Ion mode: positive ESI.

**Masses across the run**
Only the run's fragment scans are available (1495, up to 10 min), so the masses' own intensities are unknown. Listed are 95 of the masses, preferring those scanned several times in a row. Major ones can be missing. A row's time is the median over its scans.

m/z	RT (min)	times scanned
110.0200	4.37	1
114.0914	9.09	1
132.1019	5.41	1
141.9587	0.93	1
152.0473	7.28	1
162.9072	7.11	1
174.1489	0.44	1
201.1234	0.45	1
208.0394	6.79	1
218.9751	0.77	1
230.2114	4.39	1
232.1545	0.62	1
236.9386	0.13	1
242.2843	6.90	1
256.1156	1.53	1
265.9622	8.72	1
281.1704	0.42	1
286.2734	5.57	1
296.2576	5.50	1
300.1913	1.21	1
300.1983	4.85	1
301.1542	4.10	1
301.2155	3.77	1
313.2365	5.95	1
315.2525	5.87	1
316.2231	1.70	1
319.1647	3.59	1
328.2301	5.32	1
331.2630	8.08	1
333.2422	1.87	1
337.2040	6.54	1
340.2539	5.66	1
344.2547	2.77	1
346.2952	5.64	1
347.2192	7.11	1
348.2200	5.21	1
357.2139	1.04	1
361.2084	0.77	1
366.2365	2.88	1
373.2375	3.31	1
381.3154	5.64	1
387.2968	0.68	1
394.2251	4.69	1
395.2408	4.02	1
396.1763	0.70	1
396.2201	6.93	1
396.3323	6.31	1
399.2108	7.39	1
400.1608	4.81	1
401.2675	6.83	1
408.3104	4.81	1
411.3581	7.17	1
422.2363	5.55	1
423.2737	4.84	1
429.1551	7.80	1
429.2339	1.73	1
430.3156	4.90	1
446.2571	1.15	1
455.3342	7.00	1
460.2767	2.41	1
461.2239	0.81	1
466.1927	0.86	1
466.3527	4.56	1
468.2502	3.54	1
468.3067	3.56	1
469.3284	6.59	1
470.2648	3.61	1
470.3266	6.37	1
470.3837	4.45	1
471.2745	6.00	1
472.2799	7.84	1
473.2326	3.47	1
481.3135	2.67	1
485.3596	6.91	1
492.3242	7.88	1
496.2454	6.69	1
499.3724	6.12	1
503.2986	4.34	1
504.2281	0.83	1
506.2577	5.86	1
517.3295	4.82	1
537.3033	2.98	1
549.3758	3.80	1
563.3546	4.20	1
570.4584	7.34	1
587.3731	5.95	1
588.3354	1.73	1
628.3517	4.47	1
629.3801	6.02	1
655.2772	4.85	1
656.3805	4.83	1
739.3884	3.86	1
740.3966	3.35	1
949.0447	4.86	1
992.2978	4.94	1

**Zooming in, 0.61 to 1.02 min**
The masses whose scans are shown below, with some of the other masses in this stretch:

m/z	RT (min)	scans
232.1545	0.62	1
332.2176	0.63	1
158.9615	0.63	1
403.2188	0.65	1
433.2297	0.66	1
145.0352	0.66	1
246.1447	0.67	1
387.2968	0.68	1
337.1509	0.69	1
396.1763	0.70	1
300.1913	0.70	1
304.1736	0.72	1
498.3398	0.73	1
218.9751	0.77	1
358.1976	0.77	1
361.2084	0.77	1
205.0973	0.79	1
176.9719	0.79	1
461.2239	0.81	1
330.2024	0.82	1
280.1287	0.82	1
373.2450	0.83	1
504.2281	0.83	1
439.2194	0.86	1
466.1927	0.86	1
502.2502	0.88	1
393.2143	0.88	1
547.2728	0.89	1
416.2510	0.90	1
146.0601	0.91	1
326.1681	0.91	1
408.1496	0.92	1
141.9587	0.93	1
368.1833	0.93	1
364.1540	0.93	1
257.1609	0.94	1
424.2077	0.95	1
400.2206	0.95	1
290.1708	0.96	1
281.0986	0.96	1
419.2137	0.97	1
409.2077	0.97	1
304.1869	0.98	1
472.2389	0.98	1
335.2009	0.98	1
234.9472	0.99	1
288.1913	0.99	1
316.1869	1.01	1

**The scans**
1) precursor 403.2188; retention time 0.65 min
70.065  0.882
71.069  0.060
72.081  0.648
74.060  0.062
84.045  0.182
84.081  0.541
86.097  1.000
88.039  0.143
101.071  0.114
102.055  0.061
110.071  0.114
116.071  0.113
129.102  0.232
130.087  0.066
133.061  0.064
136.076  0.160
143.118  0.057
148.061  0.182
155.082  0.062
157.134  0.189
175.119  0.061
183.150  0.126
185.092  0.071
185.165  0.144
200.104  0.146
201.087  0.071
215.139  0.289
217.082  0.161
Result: Tentative composition C17H31N4O7+.
Peaks: 70.065: C4H8N+; 72.081: C4H10N+; 74.060: C3H8NO+; 84.045: C4H6NO+; 84.081: C5H10N+; 86.097: C5H12N+; 88.039: C3H6NO2+; 101.071: C4H9N2O+; 102.055: C4H8NO2+; 110.071: C5H8N3+; 116.071: C5H10NO2+; 129.102: C6H13N2O+; 130.087: C6H12NO2+; 133.061: C4H9N2O3+; 136.076: C8H10NO+; 143.118: C7H15N2O+; 148.061: C5H10NO4+; 155.082: C7H11N2O2+; 157.134: C8H17N2O+; 175.119: C6H15N4O2+; 183.150: C10H19N2O+; 185.092: C8H13N2O3+; 185.165: C10H21N2O+; 200.104: C8H14N3O3+; 201.087: C8H13N2O4+; 215.139: C10H19N2O3+ (loss of C7H12N2O4); 217.082: C8H13N2O5+ (loss of C9H18N2O2)

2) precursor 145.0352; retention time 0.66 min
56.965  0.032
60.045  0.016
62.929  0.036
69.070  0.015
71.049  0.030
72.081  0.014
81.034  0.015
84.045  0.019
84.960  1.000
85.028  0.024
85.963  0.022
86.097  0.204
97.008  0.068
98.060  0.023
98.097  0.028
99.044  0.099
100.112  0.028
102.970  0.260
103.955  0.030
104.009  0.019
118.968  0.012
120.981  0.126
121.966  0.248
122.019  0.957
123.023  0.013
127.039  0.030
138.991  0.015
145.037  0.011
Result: Low-mass fragments fit 99.044 C5H7O2+. No formula scored well. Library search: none.

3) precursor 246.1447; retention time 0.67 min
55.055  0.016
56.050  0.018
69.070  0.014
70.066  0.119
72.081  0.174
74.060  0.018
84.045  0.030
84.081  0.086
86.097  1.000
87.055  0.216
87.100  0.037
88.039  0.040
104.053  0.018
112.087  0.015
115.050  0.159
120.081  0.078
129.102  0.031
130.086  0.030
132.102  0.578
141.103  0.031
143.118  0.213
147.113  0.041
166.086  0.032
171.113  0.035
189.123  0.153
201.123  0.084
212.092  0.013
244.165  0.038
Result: [M+H]+ of C10H19N3O4; a weak lead is Gly-Gly-Leu, CC(C)CC(NC(=O)CNC(=O)CN)C(=O)O or something close to it. Likely class: Carboxylic acids and derivatives.
Peaks: 70.066: C4H8N+ (loss of C6H12N2O4); 72.081: C4H10N+ (loss of C6H10N2O4); 84.081: C5H10N+ (loss of C5H10N2O4); 86.097: C5H12N+ (loss of C5H8N2O4); 87.055: C3H7N2O+ (loss of C7H13NO3); 115.050: C4H7N2O2+ (loss of C6H13NO2); 120.081: C8H10N+; 132.102: C6H14NO2+ (loss of C4H6N2O2); 143.118: C7H15N2O+ (loss of C3H5NO3); 147.113: C6H15N2O2+ (loss of C4H5NO2); 189.123: C8H17N2O3+ (loss of C2H3NO); 201.123: C9H17N2O3+ (loss of CH3NO)

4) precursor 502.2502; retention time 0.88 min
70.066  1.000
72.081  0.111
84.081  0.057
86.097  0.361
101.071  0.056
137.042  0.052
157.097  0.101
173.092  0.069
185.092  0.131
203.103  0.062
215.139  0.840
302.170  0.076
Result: Tentative composition C21H36N5O9+. This ion alone may not settle the call.
Peaks: 70.066: C4H8N+; 72.081: C4H10N+; 84.081: C5H10N+; 86.097: C5H12N+; 101.071: C4H9N2O+; 157.097: C7H13N2O2+; 173.092: C7H13N2O3+; 185.092: C8H13N2O3+; 203.103: C8H15N2O4+; 215.139: C10H19N2O3+; 302.170: C13H24N3O5+

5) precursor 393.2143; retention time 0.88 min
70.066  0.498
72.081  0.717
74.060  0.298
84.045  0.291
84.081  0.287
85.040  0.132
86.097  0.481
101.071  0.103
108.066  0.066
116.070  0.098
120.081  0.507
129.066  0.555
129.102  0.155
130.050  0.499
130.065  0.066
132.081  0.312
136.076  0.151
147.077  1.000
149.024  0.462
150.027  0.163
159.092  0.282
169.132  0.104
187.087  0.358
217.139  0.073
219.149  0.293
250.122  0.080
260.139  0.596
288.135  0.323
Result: C19H29N4O5+; most likely C19H28N4O5 as [M+H]+. No structure assigned.
Peaks: 70.066: C4H8N+; 72.081: C4H10N+; 74.060: C3H8NO+; 84.045: C4H6NO+; 84.081: C5H10N+; 85.040: C3H5N2O+; 86.097: C5H12N+; 101.071: C4H9N2O+; 108.066: C3H10NO3+; 116.070: C5H10NO2+; 120.081: C8H10N+; 129.066: C5H9N2O2+; 129.102: C6H13N2O+; 130.050: C5H8NO3+; 130.065: C9H8N+; 132.081: C9H10N+; 136.076: C8H10NO+; 147.077: C5H11N2O3+; 149.024: C8H5O3+; 159.092: C10H11N2+; 187.087: C11H11N2O+; 219.149: C13H19N2O+ (loss of C6H10N2O4); 250.122: C17H16NO+; 260.139: C14H18N3O2+ (loss of C5H11NO3); 288.135: C15H18N3O3+ (loss of C4H11NO2)

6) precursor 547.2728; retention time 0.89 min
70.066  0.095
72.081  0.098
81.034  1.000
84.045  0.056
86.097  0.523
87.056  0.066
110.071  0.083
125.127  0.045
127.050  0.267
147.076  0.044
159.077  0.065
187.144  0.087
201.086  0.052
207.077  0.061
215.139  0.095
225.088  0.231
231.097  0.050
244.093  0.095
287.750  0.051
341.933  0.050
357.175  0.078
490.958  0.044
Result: Low-mass fragments fit 159.077 C6H11N2O3+, 127.050 C5H7N2O2+, 110.071 C5H8N3+, 87.056 C3H7N2O+, 86.097 C5H12N+, 84.045 C4H6NO+, 81.034 C5H5O+, 72.081 C4H10N+, 70.066 C4H8N+. Often a marker: 86.097 (leucine or isoleucine immonium); isomers are possible. No formula scored well. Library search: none.

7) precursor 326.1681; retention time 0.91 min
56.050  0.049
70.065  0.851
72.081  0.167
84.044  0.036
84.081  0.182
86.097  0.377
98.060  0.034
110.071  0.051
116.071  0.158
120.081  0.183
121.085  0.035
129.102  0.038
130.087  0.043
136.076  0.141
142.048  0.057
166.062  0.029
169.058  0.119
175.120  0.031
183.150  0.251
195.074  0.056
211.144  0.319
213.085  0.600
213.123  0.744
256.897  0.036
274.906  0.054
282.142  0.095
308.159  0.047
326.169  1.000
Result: C13H25N3NaO5+; most likely C13H25N3O5 as [M+Na]+. No structure assigned.
Peaks: 56.050: C3H6N+; 70.065: C4H8N+; 72.081: C4H10N+; 84.044: C4H6NO+; 84.081: C5H10N+; 86.097: C5H12N+; 98.060: C5H8NO+; 110.071: C5H8N3+; 116.071: C5H10NO2+; 120.081: C8H10N+; 129.102: C6H13N2O+ (loss of C7H12NNaO4); 130.087: C6H12NO2+ (loss of C7H13N2NaO3); 136.076: C8H10NO+; 142.048: C4H9NNaO3+ (loss of C9H16N2O2); 169.058: C5H10N2NaO3+ (loss of C8H15NO2); 183.150: C10H19N2O+ (loss of C3H6NNaO4); 195.074: C7H12N2NaO3+ (loss of C6H13NO2); 211.144: C11H19N2O2+ (loss of C2H6NNaO3); 213.085: C7H14N2NaO4+ (loss of C6H11NO); 213.123: C10H17N2O3+ (loss of C3H8NNaO2); 282.142: C11H21N3NaO4+ (loss of C2H4O); 308.159: C13H23N3NaO4+ (loss of H2O); 326.169: C13H25N3NaO5+ precursor

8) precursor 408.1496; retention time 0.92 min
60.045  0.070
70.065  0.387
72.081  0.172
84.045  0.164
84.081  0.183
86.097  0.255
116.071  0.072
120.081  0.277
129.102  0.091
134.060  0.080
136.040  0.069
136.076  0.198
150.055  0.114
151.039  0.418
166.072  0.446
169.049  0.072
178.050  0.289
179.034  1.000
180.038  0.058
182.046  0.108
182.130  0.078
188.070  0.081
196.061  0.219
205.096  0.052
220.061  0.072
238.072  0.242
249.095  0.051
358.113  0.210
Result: C16H26NO11+; most likely C16H25NO11 as [M+H]+. No structure assigned. Likely class: Organooxygen compounds.
Candidates for C16H25NO11 [M+H]+, with the chance of each: COC1(C(=O)O)CC(O)C(NC(C)=O)C(C(OC(C)=O)C(O)COC(C)=O)O1 (in silico): 0.08; COC1(C(=O)O)CC(OC(C)=O)C(NC(C)=O)C(C(O)C(O)COC(C)=O)O1: 0.04; other: 0.88
Peaks: 60.045: C2H6NO+; 70.065: C4H8N+; 72.081: C4H10N+; 84.045: C4H6NO+; 84.081: C5H10N+; 86.097: C5H12N+; 116.071: C5H10NO2+; 120.081: C8H10N+; 134.060: C8H8NO+; 136.040: C7H6NO2+; 136.076: C8H10NO+; 150.055: C8H8NO2+; 151.039: C8H7O3+; 166.072: C5H12NO5+; 169.049: C8H9O4+; 178.050: C9H8NO3+; 179.034: C9H7O4+; 182.046: C8H8NO4+; 188.070: C11H10NO2+; 196.061: C9H10NO4+; 220.061: C11H10NO4+; 358.113: C15H20NO9+

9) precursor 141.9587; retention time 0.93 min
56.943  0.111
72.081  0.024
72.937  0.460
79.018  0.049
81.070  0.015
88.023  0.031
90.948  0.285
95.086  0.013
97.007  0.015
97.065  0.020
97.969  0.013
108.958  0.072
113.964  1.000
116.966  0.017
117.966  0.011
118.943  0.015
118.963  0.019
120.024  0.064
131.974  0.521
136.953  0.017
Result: Reads as inorganic or metal-containing ion.

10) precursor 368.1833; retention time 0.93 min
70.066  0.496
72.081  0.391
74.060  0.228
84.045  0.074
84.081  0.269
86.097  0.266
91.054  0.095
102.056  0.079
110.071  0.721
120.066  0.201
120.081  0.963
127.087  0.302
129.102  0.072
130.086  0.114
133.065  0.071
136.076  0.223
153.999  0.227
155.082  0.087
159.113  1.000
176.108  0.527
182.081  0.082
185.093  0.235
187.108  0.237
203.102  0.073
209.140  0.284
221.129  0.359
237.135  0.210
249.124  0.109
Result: Tentative composition C17H26N3O6+. A better scan would help confirm this.
Candidates for C17H25N3O6 [M+H]+, with the chance of each: Ser-Val-Tyr, CC(C)C(NC(=O)C(N)CO)C(=O)NC(Cc1ccc(O)cc1)C(=O)O: 0.18; Val-Ser-Tyr, CC(C)C(N)C(=O)NC(CO)C(=O)NC(Cc1ccc(O)cc1)C(=O)O: 0.03; other: 0.79
Peaks: 70.066: C4H8N+; 72.081: C4H10N+; 74.060: C3H8NO+; 84.045: C4H6NO+; 84.081: C5H10N+; 86.097: C5H12N+; 91.054: C7H7+; 102.056: C4H8NO2+; 110.071: C5H8N3+; 120.066: C4H10NO3+; 120.081: C8H10N+; 127.087: C6H11N2O+; 129.102: C6H13N2O+; 130.086: C6H12NO2+; 133.065: C9H9O+; 136.076: C8H10NO+; 155.082: C7H11N2O2+; 159.113: C7H15N2O2+; 176.108: C11H14NO+ (loss of C6H12N2O5); 182.081: C9H12NO3+ (loss of C8H14N2O3); 185.093: C8H13N2O3+ (loss of C9H13NO3); 187.108: C8H15N2O3+ (loss of C9H11NO3); 203.102: C8H15N2O4+ (loss of C9H11NO2); 221.129: C12H17N2O2+ (loss of C5H9NO4); 237.135: C13H19NO3+•; 249.124: C13H17N2O3+ (loss of C4H9NO3)

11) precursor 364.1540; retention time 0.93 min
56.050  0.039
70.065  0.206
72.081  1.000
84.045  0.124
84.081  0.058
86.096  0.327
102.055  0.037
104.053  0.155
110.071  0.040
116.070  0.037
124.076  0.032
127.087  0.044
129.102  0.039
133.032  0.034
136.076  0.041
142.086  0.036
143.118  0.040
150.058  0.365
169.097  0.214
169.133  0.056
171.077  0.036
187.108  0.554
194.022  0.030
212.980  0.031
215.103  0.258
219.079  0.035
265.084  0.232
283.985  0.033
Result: [M+H]+ of C14H25N3O6S; a weak lead is Val-Asp-Met, CSCCC(NC(=O)C(CC(=O)O)NC(=O)C(N)C(C)C)C(=O)O or something close to it.
Peaks: 70.065: C4H8N+; 72.081: C4H10N+; 84.045: C4H6NO+; 84.081: C5H10N+; 86.096: C5H12N+; 104.053: C4H10NS+; 110.071: C5H8N3+; 127.087: C6H11N2O+; 136.076: C8H10NO+; 143.118: C7H15N2O+; 150.058: C5H12NO2S+; 169.097: C8H13N2O2+ (loss of C6H13NO4S); 169.133: C9H17N2O+ (loss of C5H9NO5S); 187.108: C8H15N2O3+ (loss of C6H11NO3S); 215.103: C9H15N2O4+ (loss of C5H11NO2S)

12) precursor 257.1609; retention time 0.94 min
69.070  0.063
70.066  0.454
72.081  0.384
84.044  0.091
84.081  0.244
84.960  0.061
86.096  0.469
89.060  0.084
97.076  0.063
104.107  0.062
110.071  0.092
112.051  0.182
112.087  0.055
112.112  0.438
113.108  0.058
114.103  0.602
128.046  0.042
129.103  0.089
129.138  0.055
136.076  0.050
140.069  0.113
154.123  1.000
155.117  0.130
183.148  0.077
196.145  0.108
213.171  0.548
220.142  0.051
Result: C11H21N4O3+; most likely C11H20N4O3 as [M+H]+. No structure assigned.
Peaks: 69.070: C5H9+ (loss of C6H12N4O3); 70.066: C4H8N+ (loss of C7H13N3O3); 72.081: C4H10N+ (loss of C7H11N3O3); 84.044: C4H6NO+ (loss of C7H15N3O2); 84.081: C5H10N+ (loss of C6H11N3O3); 86.096: C5H12N+ (loss of C6H9N3O3); 97.076: C5H9N2+ (loss of C6H12N2O3); 104.107: C5H14NO+ (loss of C6H7N3O2); 110.071: C5H8N3+ (loss of C6H13NO3); 112.051: C4H6N3O+ (loss of C7H15NO2); 112.087: C5H10N3+ (loss of C6H11NO3); 112.112: C7H14N+ (loss of C4H7N3O3); 113.108: C6H13N2+ (loss of C5H8N2O3); 114.103: C5H12N3+ (loss of C6H9NO3); 129.103: C6H13N2O+ (loss of C5H8N2O2); 129.138: C7H17N2+ (loss of C4H4N2O3); 136.076: C8H10NO+ (loss of C3H11N3O2); 140.069: C5H8N4O+•; 154.123: C9H16NO+ (loss of C2H5N3O2); 155.117: C8H15N2O+ (loss of C3H6N2O2); 196.145: C10H18N3O+ (loss of CH3NO2); 213.171: C10H21N4O+ (loss of CO2)

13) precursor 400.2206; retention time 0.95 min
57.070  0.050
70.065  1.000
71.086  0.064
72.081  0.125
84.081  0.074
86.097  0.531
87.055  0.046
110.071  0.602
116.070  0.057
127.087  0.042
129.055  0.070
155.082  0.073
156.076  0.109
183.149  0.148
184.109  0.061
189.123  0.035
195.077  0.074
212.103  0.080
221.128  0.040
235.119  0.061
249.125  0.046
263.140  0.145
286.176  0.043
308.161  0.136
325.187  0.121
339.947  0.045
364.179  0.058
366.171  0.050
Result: Low-mass fragments fit 155.082 C7H11N2O2+, 129.055 C6H9O3+, 116.070 C5H10NO2+, 110.071 C5H8N3+, 86.097 C5H12N+, 84.081 C5H10N+, 72.081 C4H10N+, 71.086 C5H11+, 70.065 C4H8N+. Often a marker: 110.071 (histidine immonium), 86.097 (leucine or isoleucine immonium), 70.065 (proline immonium); isomers are possible. No formula scored well. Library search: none.

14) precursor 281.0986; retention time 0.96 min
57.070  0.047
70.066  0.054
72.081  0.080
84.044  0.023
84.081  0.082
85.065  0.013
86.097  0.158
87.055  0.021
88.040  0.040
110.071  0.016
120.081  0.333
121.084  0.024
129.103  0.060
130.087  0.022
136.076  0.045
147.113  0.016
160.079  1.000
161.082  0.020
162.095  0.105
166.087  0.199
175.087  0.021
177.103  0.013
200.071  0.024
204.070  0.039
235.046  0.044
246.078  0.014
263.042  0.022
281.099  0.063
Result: Tentative composition C10H21N2O3S2+.
Peaks: 57.070: C4H9+; 70.066: C4H8N+; 72.081: C4H10N+; 84.081: C5H10N+ (loss of C5H11NO3S2); 86.097: C5H12N+ (loss of C5H9NO3S2); 120.081: C8H10N+; 129.103: C6H13N2O+ (loss of C4H8O2S2); 136.076: C8H10NO+; 160.079: C7H14NOS+ (loss of C3H7NO2S); 162.095: C7H16NOS+ (loss of C3H5NO2S); 166.087: C9H12NO2+; 235.046: C9H15O3S2+ (loss of CH6N2); 281.099: C10H21N2O3S2+ precursor

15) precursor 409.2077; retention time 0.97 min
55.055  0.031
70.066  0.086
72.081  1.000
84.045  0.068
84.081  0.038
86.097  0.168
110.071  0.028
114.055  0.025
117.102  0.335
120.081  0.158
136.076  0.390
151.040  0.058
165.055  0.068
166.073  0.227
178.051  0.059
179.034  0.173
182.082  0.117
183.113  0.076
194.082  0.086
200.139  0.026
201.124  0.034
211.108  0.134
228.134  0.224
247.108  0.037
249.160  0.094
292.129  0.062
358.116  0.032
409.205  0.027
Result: [M+H]+ of C19H28N4O6; a weak lead is Val-Gln-Tyr, CC(C)C(N)C(=O)NC(CCC(N)=O)C(=O)NC(Cc1ccc(O)cc1)C(=O)O or something close to it.
Candidates for C19H28N4O6 [M+H]+, with the chance of each: Val-Gln-Tyr, CC(C)C(N)C(=O)NC(CCC(N)=O)C(=O)NC(Cc1ccc(O)cc1)C(=O)O: 0.41; other: 0.59
Peaks: 70.066: C4H8N+; 72.081: C4H10N+; 84.045: C4H6NO+; 86.097: C5H12N+; 117.102: C5H13N2O+; 120.081: C8H10N+; 136.076: C8H10NO+; 151.040: C8H7O3+; 165.055: C9H9O3+; 166.073: C8H10N2O2+•; 178.051: C9H8NO3+; 179.034: C9H7O4+; 182.082: C9H12NO3+; 183.113: C9H15N2O2+; 194.082: C10H12NO3+; 211.108: C10H15N2O3+ (loss of C9H14N2O3); 228.134: C10H18N3O3+ (loss of C9H11NO3); 249.160: C14H21N2O2+ (loss of C5H8N2O4); 292.129: C14H18N3O4+ (loss of C5H11NO2); 409.205: C19H29N4O6+ precursor

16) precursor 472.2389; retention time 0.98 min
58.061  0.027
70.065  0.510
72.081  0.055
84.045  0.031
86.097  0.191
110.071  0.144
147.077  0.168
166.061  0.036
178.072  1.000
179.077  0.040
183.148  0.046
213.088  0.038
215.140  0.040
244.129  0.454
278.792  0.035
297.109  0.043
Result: Low-mass fragments fit 147.077 C5H11N2O3+, 110.071 C5H8N3+, 86.097 C5H12N+, 72.081 C4H10N+, 70.065 C4H8N+. Often a marker: 86.097 (leucine or isoleucine immonium), 70.065 (proline immonium); isomers are possible. No formula scored well. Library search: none.

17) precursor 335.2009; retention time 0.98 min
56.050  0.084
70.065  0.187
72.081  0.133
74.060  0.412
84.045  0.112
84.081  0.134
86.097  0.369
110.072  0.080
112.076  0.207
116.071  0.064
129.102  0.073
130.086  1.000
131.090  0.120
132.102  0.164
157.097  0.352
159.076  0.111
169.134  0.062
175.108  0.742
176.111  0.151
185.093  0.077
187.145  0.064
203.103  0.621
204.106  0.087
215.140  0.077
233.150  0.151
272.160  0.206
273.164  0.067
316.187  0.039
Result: Tentative composition C14H28N3O6+. The selected precursor is its M+1 isotope peak.

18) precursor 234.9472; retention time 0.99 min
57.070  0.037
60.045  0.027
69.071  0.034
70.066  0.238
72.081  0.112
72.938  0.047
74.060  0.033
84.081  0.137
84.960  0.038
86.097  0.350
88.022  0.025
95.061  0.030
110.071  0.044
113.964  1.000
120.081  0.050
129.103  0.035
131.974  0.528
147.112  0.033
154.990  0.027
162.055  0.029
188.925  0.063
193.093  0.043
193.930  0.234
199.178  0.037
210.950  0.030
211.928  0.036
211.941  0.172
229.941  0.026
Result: Reads as inorganic or metal-containing ion.

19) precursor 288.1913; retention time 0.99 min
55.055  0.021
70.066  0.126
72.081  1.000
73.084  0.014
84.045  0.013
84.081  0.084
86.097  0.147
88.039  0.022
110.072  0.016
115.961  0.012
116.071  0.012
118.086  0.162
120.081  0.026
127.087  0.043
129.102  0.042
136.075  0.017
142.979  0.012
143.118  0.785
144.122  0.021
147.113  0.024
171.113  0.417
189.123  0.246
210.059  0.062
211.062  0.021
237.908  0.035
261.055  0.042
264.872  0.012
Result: [M+H]+ of C13H25N3O4; a weak lead is Val-Ala-Val, CC(NC(=O)C(N)C(C)C)C(=O)NC(C(=O)O)C(C)C or something close to it.
Peaks: 70.066: C4H8N+; 72.081: C4H10N+; 84.081: C5H10N+; 86.097: C5H12N+; 118.086: C5H12NO2+ (loss of C8H14N2O2); 127.087: C6H11N2O+ (loss of C7H15NO3); 129.102: C6H13N2O+ (loss of C7H13NO3); 143.118: C7H15N2O+ (loss of C6H11NO3); 171.113: C8H15N2O2+ (loss of C5H11NO2); 189.123: C8H17N2O3+ (loss of C5H9NO)

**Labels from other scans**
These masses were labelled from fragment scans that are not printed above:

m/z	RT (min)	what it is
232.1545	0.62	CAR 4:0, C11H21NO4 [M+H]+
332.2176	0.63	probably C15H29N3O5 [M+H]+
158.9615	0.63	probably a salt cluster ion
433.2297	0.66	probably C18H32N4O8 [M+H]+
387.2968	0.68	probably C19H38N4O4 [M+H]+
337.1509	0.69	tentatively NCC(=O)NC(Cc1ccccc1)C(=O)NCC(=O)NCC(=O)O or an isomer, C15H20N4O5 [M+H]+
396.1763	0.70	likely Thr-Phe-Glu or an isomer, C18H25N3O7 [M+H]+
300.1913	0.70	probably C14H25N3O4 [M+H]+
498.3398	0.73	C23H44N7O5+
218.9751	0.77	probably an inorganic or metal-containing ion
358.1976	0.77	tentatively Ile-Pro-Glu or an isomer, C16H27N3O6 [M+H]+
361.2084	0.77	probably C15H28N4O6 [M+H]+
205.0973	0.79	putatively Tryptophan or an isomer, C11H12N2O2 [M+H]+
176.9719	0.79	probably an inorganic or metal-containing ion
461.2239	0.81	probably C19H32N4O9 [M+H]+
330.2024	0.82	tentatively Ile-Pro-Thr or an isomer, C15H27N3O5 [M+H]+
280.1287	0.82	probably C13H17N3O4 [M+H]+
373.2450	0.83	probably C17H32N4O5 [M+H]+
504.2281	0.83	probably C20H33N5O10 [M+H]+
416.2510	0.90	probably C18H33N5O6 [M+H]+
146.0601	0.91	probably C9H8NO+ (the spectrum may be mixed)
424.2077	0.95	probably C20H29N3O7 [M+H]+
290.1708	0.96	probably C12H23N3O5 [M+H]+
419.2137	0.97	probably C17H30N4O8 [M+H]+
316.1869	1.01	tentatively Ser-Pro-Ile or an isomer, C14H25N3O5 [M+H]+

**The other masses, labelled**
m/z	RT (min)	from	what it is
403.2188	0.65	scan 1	tentatively C17H31N4O7+
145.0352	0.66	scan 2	not assigned
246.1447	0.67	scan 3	tentatively Gly-Gly-Leu or an isomer, C10H19N3O4 [M+H]+
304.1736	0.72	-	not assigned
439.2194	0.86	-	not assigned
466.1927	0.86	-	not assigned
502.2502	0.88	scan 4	tentatively C21H36N5O9+
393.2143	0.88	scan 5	probably C19H28N4O5 [M+H]+
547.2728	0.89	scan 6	not assigned
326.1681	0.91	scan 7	probably C13H25N3O5 [M+Na]+
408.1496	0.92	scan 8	probably C16H25NO11 [M+H]+
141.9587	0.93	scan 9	probably an inorganic or metal-containing ion
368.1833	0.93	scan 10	tentatively C17H26N3O6+
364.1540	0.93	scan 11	tentatively Val-Asp-Met or an isomer, C14H25N3O6S [M+H]+
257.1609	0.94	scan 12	probably C11H20N4O3 [M+H]+
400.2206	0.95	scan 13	not assigned
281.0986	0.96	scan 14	tentatively C10H21N2O3S2+
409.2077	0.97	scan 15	tentatively Val-Gln-Tyr or an isomer, C19H28N4O6 [M+H]+
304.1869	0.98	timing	probably [M+H]+ of the molecule that gives 326.1681 (C13H25N3O5)
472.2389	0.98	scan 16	not assigned
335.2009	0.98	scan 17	perhaps an isotope peak of C14H28N3O6+
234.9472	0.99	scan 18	probably an inorganic or metal-containing ion
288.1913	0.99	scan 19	tentatively Val-Ala-Val or an isomer, C13H25N3O4 [M+H]+

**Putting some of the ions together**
- At 0.91 min, 2 masses probably come from one molecule, C13H25N3O5: 326.1681 [M+Na]+ and 304.1869 [M+H]+.